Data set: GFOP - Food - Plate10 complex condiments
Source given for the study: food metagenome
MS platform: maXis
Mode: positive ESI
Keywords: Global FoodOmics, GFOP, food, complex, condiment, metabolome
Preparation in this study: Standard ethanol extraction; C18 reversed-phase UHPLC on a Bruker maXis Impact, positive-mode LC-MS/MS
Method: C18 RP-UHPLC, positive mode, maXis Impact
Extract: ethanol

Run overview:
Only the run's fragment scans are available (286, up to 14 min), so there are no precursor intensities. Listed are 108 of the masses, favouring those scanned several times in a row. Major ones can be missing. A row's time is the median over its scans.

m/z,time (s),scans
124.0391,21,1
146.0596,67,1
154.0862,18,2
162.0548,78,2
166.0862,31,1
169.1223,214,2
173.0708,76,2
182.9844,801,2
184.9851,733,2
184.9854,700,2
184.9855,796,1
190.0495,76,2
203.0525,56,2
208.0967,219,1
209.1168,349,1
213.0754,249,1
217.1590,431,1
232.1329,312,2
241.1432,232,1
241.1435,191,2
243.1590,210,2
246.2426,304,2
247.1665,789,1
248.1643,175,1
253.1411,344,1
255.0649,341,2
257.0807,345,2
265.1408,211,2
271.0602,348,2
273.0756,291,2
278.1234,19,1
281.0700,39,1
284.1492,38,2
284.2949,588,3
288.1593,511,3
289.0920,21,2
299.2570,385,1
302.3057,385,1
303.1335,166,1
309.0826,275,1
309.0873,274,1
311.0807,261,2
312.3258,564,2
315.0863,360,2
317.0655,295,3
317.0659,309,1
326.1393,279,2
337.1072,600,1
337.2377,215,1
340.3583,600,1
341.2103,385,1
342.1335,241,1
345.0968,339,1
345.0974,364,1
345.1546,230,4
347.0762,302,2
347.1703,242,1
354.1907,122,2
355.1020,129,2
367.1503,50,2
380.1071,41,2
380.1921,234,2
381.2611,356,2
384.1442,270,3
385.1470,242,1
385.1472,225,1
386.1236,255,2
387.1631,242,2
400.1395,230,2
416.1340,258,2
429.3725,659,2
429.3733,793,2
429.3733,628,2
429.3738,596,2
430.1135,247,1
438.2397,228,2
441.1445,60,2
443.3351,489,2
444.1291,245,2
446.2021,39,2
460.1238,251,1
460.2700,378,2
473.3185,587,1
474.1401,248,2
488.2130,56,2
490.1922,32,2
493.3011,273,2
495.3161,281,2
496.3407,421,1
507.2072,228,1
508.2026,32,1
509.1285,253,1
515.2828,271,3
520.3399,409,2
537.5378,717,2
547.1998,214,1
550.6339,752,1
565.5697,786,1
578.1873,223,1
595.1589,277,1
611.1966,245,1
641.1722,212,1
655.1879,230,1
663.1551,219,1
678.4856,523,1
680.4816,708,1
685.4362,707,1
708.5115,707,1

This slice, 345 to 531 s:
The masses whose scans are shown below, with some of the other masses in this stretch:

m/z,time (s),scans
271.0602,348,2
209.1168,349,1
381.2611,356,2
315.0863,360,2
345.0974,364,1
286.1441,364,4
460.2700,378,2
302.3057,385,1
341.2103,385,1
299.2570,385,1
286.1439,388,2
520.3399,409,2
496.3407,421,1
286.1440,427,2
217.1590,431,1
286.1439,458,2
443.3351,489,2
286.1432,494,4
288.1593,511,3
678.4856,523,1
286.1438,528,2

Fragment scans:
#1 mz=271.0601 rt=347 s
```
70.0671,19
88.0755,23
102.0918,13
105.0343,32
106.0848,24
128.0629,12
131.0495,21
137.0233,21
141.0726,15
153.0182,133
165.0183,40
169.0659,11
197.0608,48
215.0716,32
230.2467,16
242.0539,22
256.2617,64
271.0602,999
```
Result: Low-mass fragments fit 102.0918 C5H12NO+, 88.0755 C4H10NO+.

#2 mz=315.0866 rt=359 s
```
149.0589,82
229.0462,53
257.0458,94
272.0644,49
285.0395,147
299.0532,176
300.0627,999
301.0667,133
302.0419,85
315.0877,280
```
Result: [M+H]+ of C17H14O6; probably Jaranol, COc1cc(O)c2c(=O)c(OC)c(-c3ccc(O)cc3)oc2c1 or a near isomer. (p = 0.82).
Annotated peaks:
- 149.0589: C9H9O2+
- 285.0395: C15H9O6+ loss of C2H6
- 299.0532: C16H11O6+ loss of CH4
- 300.0627: C16H12O6+•
- 315.0877: precursor
Structure candidates for C17H14O6 [M+H]+, most likely first:
- 0.19 Jaranol, COc1cc(O)c2c(=O)c(OC)c(-c3ccc(O)cc3)oc2c1
- 0.04 7,4'-Dihydroxy-3,6-dimethoxyflavone, COc1cc2c(=O)c(OC)c(-c3ccc(O)cc3)oc2cc1O
- 0.04 Ermanin, COc1ccc(-c2oc3cc(O)cc(O)c3c(=O)c2OC)cc1
- 0.04 COc1cc2oc(-c3ccc(O)cc3)c(OC)c(=O)c2cc1O (in silico)
- 0.69 other

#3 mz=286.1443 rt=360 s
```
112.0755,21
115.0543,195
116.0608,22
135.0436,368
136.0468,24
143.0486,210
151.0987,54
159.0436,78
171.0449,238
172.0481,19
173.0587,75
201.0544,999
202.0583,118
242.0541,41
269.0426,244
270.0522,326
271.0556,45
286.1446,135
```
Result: The ion is C17H20NO3+. (p = 1.00). Class: Benzodioxoles.
Annotated peaks:
- 115.0543: C9H7+
- 135.0436: C8H7O2+
- 143.0486: C10H7O+
- 159.0436: C10H7O2+
- 173.0587: C11H9O2+
- 201.0544: C12H9O3+ loss of C5H11N
- 286.1446: precursor

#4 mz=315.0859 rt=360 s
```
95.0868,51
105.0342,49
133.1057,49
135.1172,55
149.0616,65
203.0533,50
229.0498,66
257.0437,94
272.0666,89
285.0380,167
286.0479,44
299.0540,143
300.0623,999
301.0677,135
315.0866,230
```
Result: [M+H]+ of C17H14O6; probably Jaranol, COc1cc(O)c2c(=O)c(OC)c(-c3ccc(O)cc3)oc2c1 or a near isomer. (p = 0.81).
Annotated peaks:
- 105.0342: C7H5O+
- 229.0498: C13H9O4+ loss of C4H6O2
- 257.0437: C14H9O5+ loss of C3H6O
- 285.0380: C15H9O6+ loss of C2H6
- 299.0540: C16H11O6+ loss of CH4
- 300.0623: C16H12O6+•
- 315.0866: precursor
Structure candidates for C17H14O6 [M+H]+, most likely first:
- 0.18 Jaranol, COc1cc(O)c2c(=O)c(OC)c(-c3ccc(O)cc3)oc2c1
- 0.04 7,4'-Dihydroxy-3,6-dimethoxyflavone, COc1cc2c(=O)c(OC)c(-c3ccc(O)cc3)oc2cc1O
- 0.04 Ermanin, COc1ccc(-c2oc3cc(O)cc(O)c3c(=O)c2OC)cc1
- 0.04 COc1cc2oc(-c3ccc(O)cc3)c(OC)c(=O)c2cc1O (in silico)
- 0.70 other

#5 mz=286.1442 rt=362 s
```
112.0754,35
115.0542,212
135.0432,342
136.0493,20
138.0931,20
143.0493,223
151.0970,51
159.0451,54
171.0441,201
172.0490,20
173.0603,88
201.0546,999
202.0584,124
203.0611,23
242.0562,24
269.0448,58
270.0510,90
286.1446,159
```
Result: Neutral formula C17H19NO3 ([M+H]+); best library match Piperine, SMILES O=C(C=CC=Cc1ccc2c(c1)OCO2)N1CCCCC1.
Annotated peaks:
- 112.0754: C6H10NO+
- 115.0542: C9H7+
- 135.0432: C8H7O2+
- 143.0493: C10H7O+
- 171.0441: C11H7O2+
- 173.0603: C11H9O2+
- 201.0546: C12H9O3+ loss of C5H11N
- 286.1446: precursor

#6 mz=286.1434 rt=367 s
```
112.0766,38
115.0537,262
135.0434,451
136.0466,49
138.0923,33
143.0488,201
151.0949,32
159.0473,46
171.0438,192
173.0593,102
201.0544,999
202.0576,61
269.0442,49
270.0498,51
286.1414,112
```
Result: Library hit: Piperine; C17H19NO3; [M+H]+; O=C(C=CC=Cc1ccc2c(c1)OCO2)N1CCCCC1.
Annotated peaks:
- 115.0537: C9H7+
- 135.0434: C8H7O2+
- 143.0488: C10H7O+
- 171.0438: C11H7O2+
- 173.0593: C11H9O2+
- 201.0544: C12H9O3+ loss of C5H11N
- 286.1414: precursor

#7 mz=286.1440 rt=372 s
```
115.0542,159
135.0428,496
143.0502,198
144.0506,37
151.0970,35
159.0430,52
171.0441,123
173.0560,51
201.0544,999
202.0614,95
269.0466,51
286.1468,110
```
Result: Piperine, C17H19NO3, [M+H]+, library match (level 2). SMILES O=C(C=CC=Cc1ccc2c(c1)OCO2)N1CCCCC1 Isomers are not excluded.
Annotated peaks:
- 115.0542: C9H7+
- 159.0430: C10H7O2+
- 171.0441: C11H7O2+
- 201.0544: C12H9O3+ loss of C5H11N

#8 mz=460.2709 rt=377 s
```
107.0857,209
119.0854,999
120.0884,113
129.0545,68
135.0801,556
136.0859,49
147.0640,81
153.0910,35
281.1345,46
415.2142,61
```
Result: Low-mass fragments fit 135.0801 C9H11O+, 129.0545 C6H9O3+, 119.0854 C9H11+, 107.0857 C8H11+. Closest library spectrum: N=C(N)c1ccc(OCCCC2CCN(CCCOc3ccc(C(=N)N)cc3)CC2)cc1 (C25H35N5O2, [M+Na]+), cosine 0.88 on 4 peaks; too weak to name it.

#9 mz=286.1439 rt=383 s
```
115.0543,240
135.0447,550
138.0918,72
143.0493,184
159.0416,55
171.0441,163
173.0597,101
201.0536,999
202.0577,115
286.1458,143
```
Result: [M+H]+, C17H19NO3, O=C(C=CC=Cc1ccc2c(c1)OCO2)N1CCCCC1, Piperine [level 2]. Belongs to Alkaloids and derivatives.
Annotated peaks:
- 115.0543: C9H7+
- 135.0447: C8H7O2+
- 143.0493: C10H7O+
- 171.0441: C11H7O2+
- 173.0597: C11H9O2+
- 201.0536: C12H9O3+ loss of C5H11N
- 286.1458: precursor

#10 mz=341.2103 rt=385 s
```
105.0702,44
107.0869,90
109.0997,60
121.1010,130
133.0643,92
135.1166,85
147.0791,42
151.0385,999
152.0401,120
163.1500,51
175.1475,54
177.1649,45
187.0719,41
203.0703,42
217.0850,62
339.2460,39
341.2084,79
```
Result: The ion is C22H29O3+. (p = 0.99).
Annotated peaks:
- 105.0702: C8H9+
- 121.1010: C9H13+
- 133.0643: C9H9O+
- 135.1166: C10H15+
- 151.0385: C8H7O3+
- 175.1475: C13H19+
- 203.0703: C12H11O3+
- 217.0850: C13H13O3+
- 341.2084: precursor

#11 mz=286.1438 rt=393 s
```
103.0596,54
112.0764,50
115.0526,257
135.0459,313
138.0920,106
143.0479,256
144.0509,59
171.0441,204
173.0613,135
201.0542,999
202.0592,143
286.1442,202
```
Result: Neutral formula C17H19NO3 ([M+H]+); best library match Piperine, SMILES O=C(C=CC=Cc1ccc2c(c1)OCO2)N1CCCCC1. Belongs to Alkaloids and derivatives.
Annotated peaks:
- 112.0764: C6H10NO+
- 143.0479: C10H7O+
- 171.0441: C11H7O2+
- 201.0542: C12H9O3+ loss of C5H11N
- 286.1442: precursor

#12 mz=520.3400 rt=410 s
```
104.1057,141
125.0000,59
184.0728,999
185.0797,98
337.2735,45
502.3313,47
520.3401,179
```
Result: lysophosphatidylcholine; LPC 18:2; C26H50NO7P; [M+H]+.
Annotated peaks:
- 125.0000: C2H6O4P+
- 184.0728: C5H15NO4P+
- 185.0797: C9H13O4+
- 337.2735: C21H37O3+
- 520.3401: precursor

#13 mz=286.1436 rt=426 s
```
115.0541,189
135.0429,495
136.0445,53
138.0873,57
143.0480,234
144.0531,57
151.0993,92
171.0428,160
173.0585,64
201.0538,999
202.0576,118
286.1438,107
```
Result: Neutral formula C17H19NO3 ([M+H]+); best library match Piperine, SMILES O=C(C=CC=Cc1ccc2c(c1)OCO2)N1CCCCC1. (Alkaloids and derivatives).
Annotated peaks:
- 115.0541: C9H7+
- 135.0429: C8H7O2+
- 143.0480: C10H7O+
- 171.0428: C11H7O2+
- 173.0585: C11H9O2+
- 201.0538: C12H9O3+ loss of C5H11N
- 286.1438: precursor

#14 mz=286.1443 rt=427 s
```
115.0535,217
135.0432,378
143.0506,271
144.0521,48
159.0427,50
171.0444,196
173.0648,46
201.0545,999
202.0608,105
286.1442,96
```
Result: Neutral formula C17H19NO3 ([M+H]+); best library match Piperine, SMILES O1COc2ccc(C=CC=CC(=O)N3CCCCC3)cc21. Belongs to Alkaloids and derivatives.
Annotated peaks:
- 115.0535: C9H7+
- 135.0432: C8H7O2+
- 171.0444: C11H7O2+
- 201.0545: C12H9O3+ loss of C5H11N
- 286.1442: precursor

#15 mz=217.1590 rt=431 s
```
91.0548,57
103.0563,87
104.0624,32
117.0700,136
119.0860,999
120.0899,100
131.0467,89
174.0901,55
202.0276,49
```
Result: [M+H]+ of C15H20O, probably ar-Turmerone, CC(C)=CC(=O)CC(C)c1ccc(C)cc1. (p = 0.79). Class: Prenol lipids.
Annotated peaks:
- 91.0548: C7H7+ benzyl/tropylium
- 117.0700: C9H9+
- 119.0860: C9H11+ loss of C6H10O
Structure candidates for C15H20O [M+H]+, most likely first:
- 0.79 ar-Turmerone, CC(C)=CC(=O)CC(C)c1ccc(C)cc1
- 0.21 other

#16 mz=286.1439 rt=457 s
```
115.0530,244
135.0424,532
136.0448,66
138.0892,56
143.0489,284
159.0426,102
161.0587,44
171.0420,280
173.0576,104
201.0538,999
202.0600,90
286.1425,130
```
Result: Neutral formula C17H19NO3 ([M+H]+); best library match Piperine, SMILES C1CCCN(C(=O)C=CC=Cc2ccc3c(c2)OCO3)C1. (Alkaloids and derivatives).
Annotated peaks:
- 143.0489: C10H7O+
- 201.0538: C12H9O3+ loss of C5H11N
- 286.1425: precursor

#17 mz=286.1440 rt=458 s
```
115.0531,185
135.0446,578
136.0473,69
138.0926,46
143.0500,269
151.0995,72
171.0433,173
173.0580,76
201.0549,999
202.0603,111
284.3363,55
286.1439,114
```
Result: [M+H]+ of Piperine (C17H19NO3); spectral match. O=C(C=CC=Cc1ccc2c(c1)OCO2)N1CCCCC1. Class: Alkaloids and derivatives.
Annotated peaks:
- 115.0531: C9H7+
- 135.0446: C8H7O2+
- 171.0433: C11H7O2+
- 201.0549: C12H9O3+ loss of C5H11N
- 286.1439: precursor

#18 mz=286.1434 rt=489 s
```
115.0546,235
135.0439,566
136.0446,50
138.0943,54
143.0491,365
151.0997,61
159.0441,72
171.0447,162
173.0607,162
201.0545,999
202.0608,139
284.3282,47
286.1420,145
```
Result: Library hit: Piperine; C17H19NO3; [M+H]+; c12cc(C=CC=CC(=O)N3CCCCC3)ccc1OCO2. No standard was run, so an isomer is possible.
Annotated peaks:
- 115.0546: C9H7+
- 135.0439: C8H7O2+
- 143.0491: C10H7O+
- 159.0441: C10H7O2+
- 171.0447: C11H7O2+
- 201.0545: C12H9O3+ loss of C5H11N
- 286.1420: precursor

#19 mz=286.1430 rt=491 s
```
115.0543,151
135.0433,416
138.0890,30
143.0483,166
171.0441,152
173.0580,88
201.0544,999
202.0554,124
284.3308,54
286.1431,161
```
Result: [M+H]+ of Piperine (C17H19NO3); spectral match. O=C(C=CC=Cc1ccc2c(c1)OCO2)N1CCCCC1 Isomers are not excluded.
Annotated peaks:
- 115.0543: C9H7+
- 135.0433: C8H7O2+
- 143.0483: C10H7O+
- 171.0441: C11H7O2+
- 201.0544: C12H9O3+ loss of C5H11N
- 286.1431: precursor

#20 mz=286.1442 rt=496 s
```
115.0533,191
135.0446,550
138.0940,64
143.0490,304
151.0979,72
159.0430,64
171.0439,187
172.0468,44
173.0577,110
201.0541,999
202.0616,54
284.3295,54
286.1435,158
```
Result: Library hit: Piperine; C17H19NO3; [M+H]+; O=C(C=CC=Cc1ccc2c(c1)OCO2)N1CCCCC1. (Alkaloids and derivatives).
Annotated peaks:
- 115.0533: C9H7+
- 135.0446: C8H7O2+
- 143.0490: C10H7O+
- 159.0430: C10H7O2+
- 171.0439: C11H7O2+
- 201.0541: C12H9O3+ loss of C5H11N
- 286.1435: precursor

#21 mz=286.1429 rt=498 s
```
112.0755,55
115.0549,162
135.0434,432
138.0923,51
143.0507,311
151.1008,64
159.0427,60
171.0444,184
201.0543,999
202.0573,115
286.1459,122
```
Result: [M+H]+ of Piperine (C17H19NO3); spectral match. O=C(C=CC=Cc1ccc2c(c1)OCO2)N1CCCCC1. (Alkaloids and derivatives).
Annotated peaks:
- 112.0755: C6H10NO+
- 115.0549: C9H7+
- 135.0434: C8H7O2+
- 171.0444: C11H7O2+
- 201.0543: C12H9O3+ loss of C5H11N
- 286.1459: precursor

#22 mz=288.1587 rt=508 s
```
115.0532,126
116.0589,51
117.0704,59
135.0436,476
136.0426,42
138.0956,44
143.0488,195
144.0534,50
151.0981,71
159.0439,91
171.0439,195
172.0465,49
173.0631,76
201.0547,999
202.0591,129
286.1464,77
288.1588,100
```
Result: The ion is C17H22NO3+. (p = 1.00). Class: Benzodioxoles.
Annotated peaks:
- 115.0532: C9H7+
- 117.0704: C9H9+
- 135.0436: C8H7O2+
- 143.0488: C10H7O+
- 159.0439: C10H7O2+
- 171.0439: C11H7O2+
- 201.0547: C12H9O3+ loss of C5H13N
- 288.1588: precursor

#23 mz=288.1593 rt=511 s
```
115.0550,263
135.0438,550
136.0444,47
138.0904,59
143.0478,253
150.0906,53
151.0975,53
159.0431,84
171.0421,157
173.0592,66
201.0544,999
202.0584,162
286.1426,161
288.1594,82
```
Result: The ion is C17H22NO3+. (p = 1.00). Class: Benzodioxoles.
Annotated peaks:
- 135.0438: C8H7O2+
- 138.0904: C8H12NO+
- 150.0906: C9H12NO+
- 159.0431: C10H7O2+
- 173.0592: C11H9O2+
- 201.0544: C12H9O3+ loss of C5H13N
- 288.1594: precursor

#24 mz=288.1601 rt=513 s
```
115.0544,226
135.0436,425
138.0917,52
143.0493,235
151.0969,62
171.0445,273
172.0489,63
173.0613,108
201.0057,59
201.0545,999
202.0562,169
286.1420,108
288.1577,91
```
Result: The ion is C17H22NO3+. (p = 1.00). Class: Benzodioxoles.
Annotated peaks:
- 115.0544: C9H7+
- 135.0436: C8H7O2+
- 138.0917: C8H12NO+
- 143.0493: C10H7O+
- 171.0445: C11H7O2+
- 201.0545: C12H9O3+ loss of C5H13N
- 288.1577: precursor

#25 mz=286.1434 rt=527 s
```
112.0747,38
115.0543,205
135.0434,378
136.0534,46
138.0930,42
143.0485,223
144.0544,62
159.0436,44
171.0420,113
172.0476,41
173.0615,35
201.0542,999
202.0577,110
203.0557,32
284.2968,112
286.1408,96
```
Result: C17H19NO3, seen as [M+H]+. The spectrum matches Piperine, C1CCN(C(=O)C=CC=Cc2ccc3c(c2)OCO3)CC1 (MSI level 2). Isomers are not excluded.
Annotated peaks:
- 112.0747: C6H10NO+
- 115.0543: C9H7+
- 135.0434: C8H7O2+
- 143.0485: C10H7O+
- 159.0436: C10H7O2+
- 201.0542: C12H9O3+ loss of C5H11N
- 286.1408: precursor

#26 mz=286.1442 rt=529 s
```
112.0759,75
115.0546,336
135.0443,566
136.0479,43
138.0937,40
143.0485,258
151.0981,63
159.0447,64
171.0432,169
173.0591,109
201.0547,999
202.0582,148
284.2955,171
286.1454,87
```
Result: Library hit: Piperine; C17H19NO3; [M+H]+; N1(C(=O)C=CC=Cc2ccc3c(c2)OCO3)CCCCC1.
Annotated peaks:
- 112.0759: C6H10NO+
- 115.0546: C9H7+
- 135.0443: C8H7O2+
- 143.0485: C10H7O+
- 159.0447: C10H7O2+
- 171.0432: C11H7O2+
- 173.0591: C11H9O2+
- 201.0547: C12H9O3+ loss of C5H11N
- 286.1454: precursor

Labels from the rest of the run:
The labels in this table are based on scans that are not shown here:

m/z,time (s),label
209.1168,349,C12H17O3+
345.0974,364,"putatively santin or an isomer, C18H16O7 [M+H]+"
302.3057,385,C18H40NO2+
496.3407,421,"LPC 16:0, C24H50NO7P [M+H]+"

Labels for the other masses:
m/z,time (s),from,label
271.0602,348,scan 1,unlabelled
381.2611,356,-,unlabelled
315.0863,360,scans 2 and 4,"likely Jaranol or an isomer, C17H14O6 [M+H]+"
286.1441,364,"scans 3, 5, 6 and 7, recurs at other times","putatively Piperine, C17H19NO3 [M+H]+ (perhaps background, or a peak's tail)"
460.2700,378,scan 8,unlabelled
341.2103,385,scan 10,C22H29O3+
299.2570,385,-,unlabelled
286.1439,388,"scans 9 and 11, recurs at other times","putatively Piperine, C17H19NO3 [M+H]+ (perhaps background, or a peak's tail)"
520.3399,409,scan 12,"LPC 18:2, C26H50NO7P [M+H]+"
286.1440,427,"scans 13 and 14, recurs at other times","putatively Piperine, C17H19NO3 [M+H]+ (perhaps background, or a peak's tail)"
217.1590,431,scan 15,"likely ar-Turmerone, C15H20O [M+H]+"
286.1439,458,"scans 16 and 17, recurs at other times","putatively Piperine, C17H19NO3 [M+H]+ (perhaps background, or a peak's tail)"
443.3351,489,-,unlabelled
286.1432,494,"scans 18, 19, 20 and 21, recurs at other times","putatively Piperine, C17H19NO3 [M+H]+ (perhaps background, or a peak's tail)"
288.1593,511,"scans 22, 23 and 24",C17H22NO3+
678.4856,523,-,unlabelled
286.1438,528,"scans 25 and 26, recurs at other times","putatively Piperine, C17H19NO3 [M+H]+ (perhaps background, or a peak's tail)"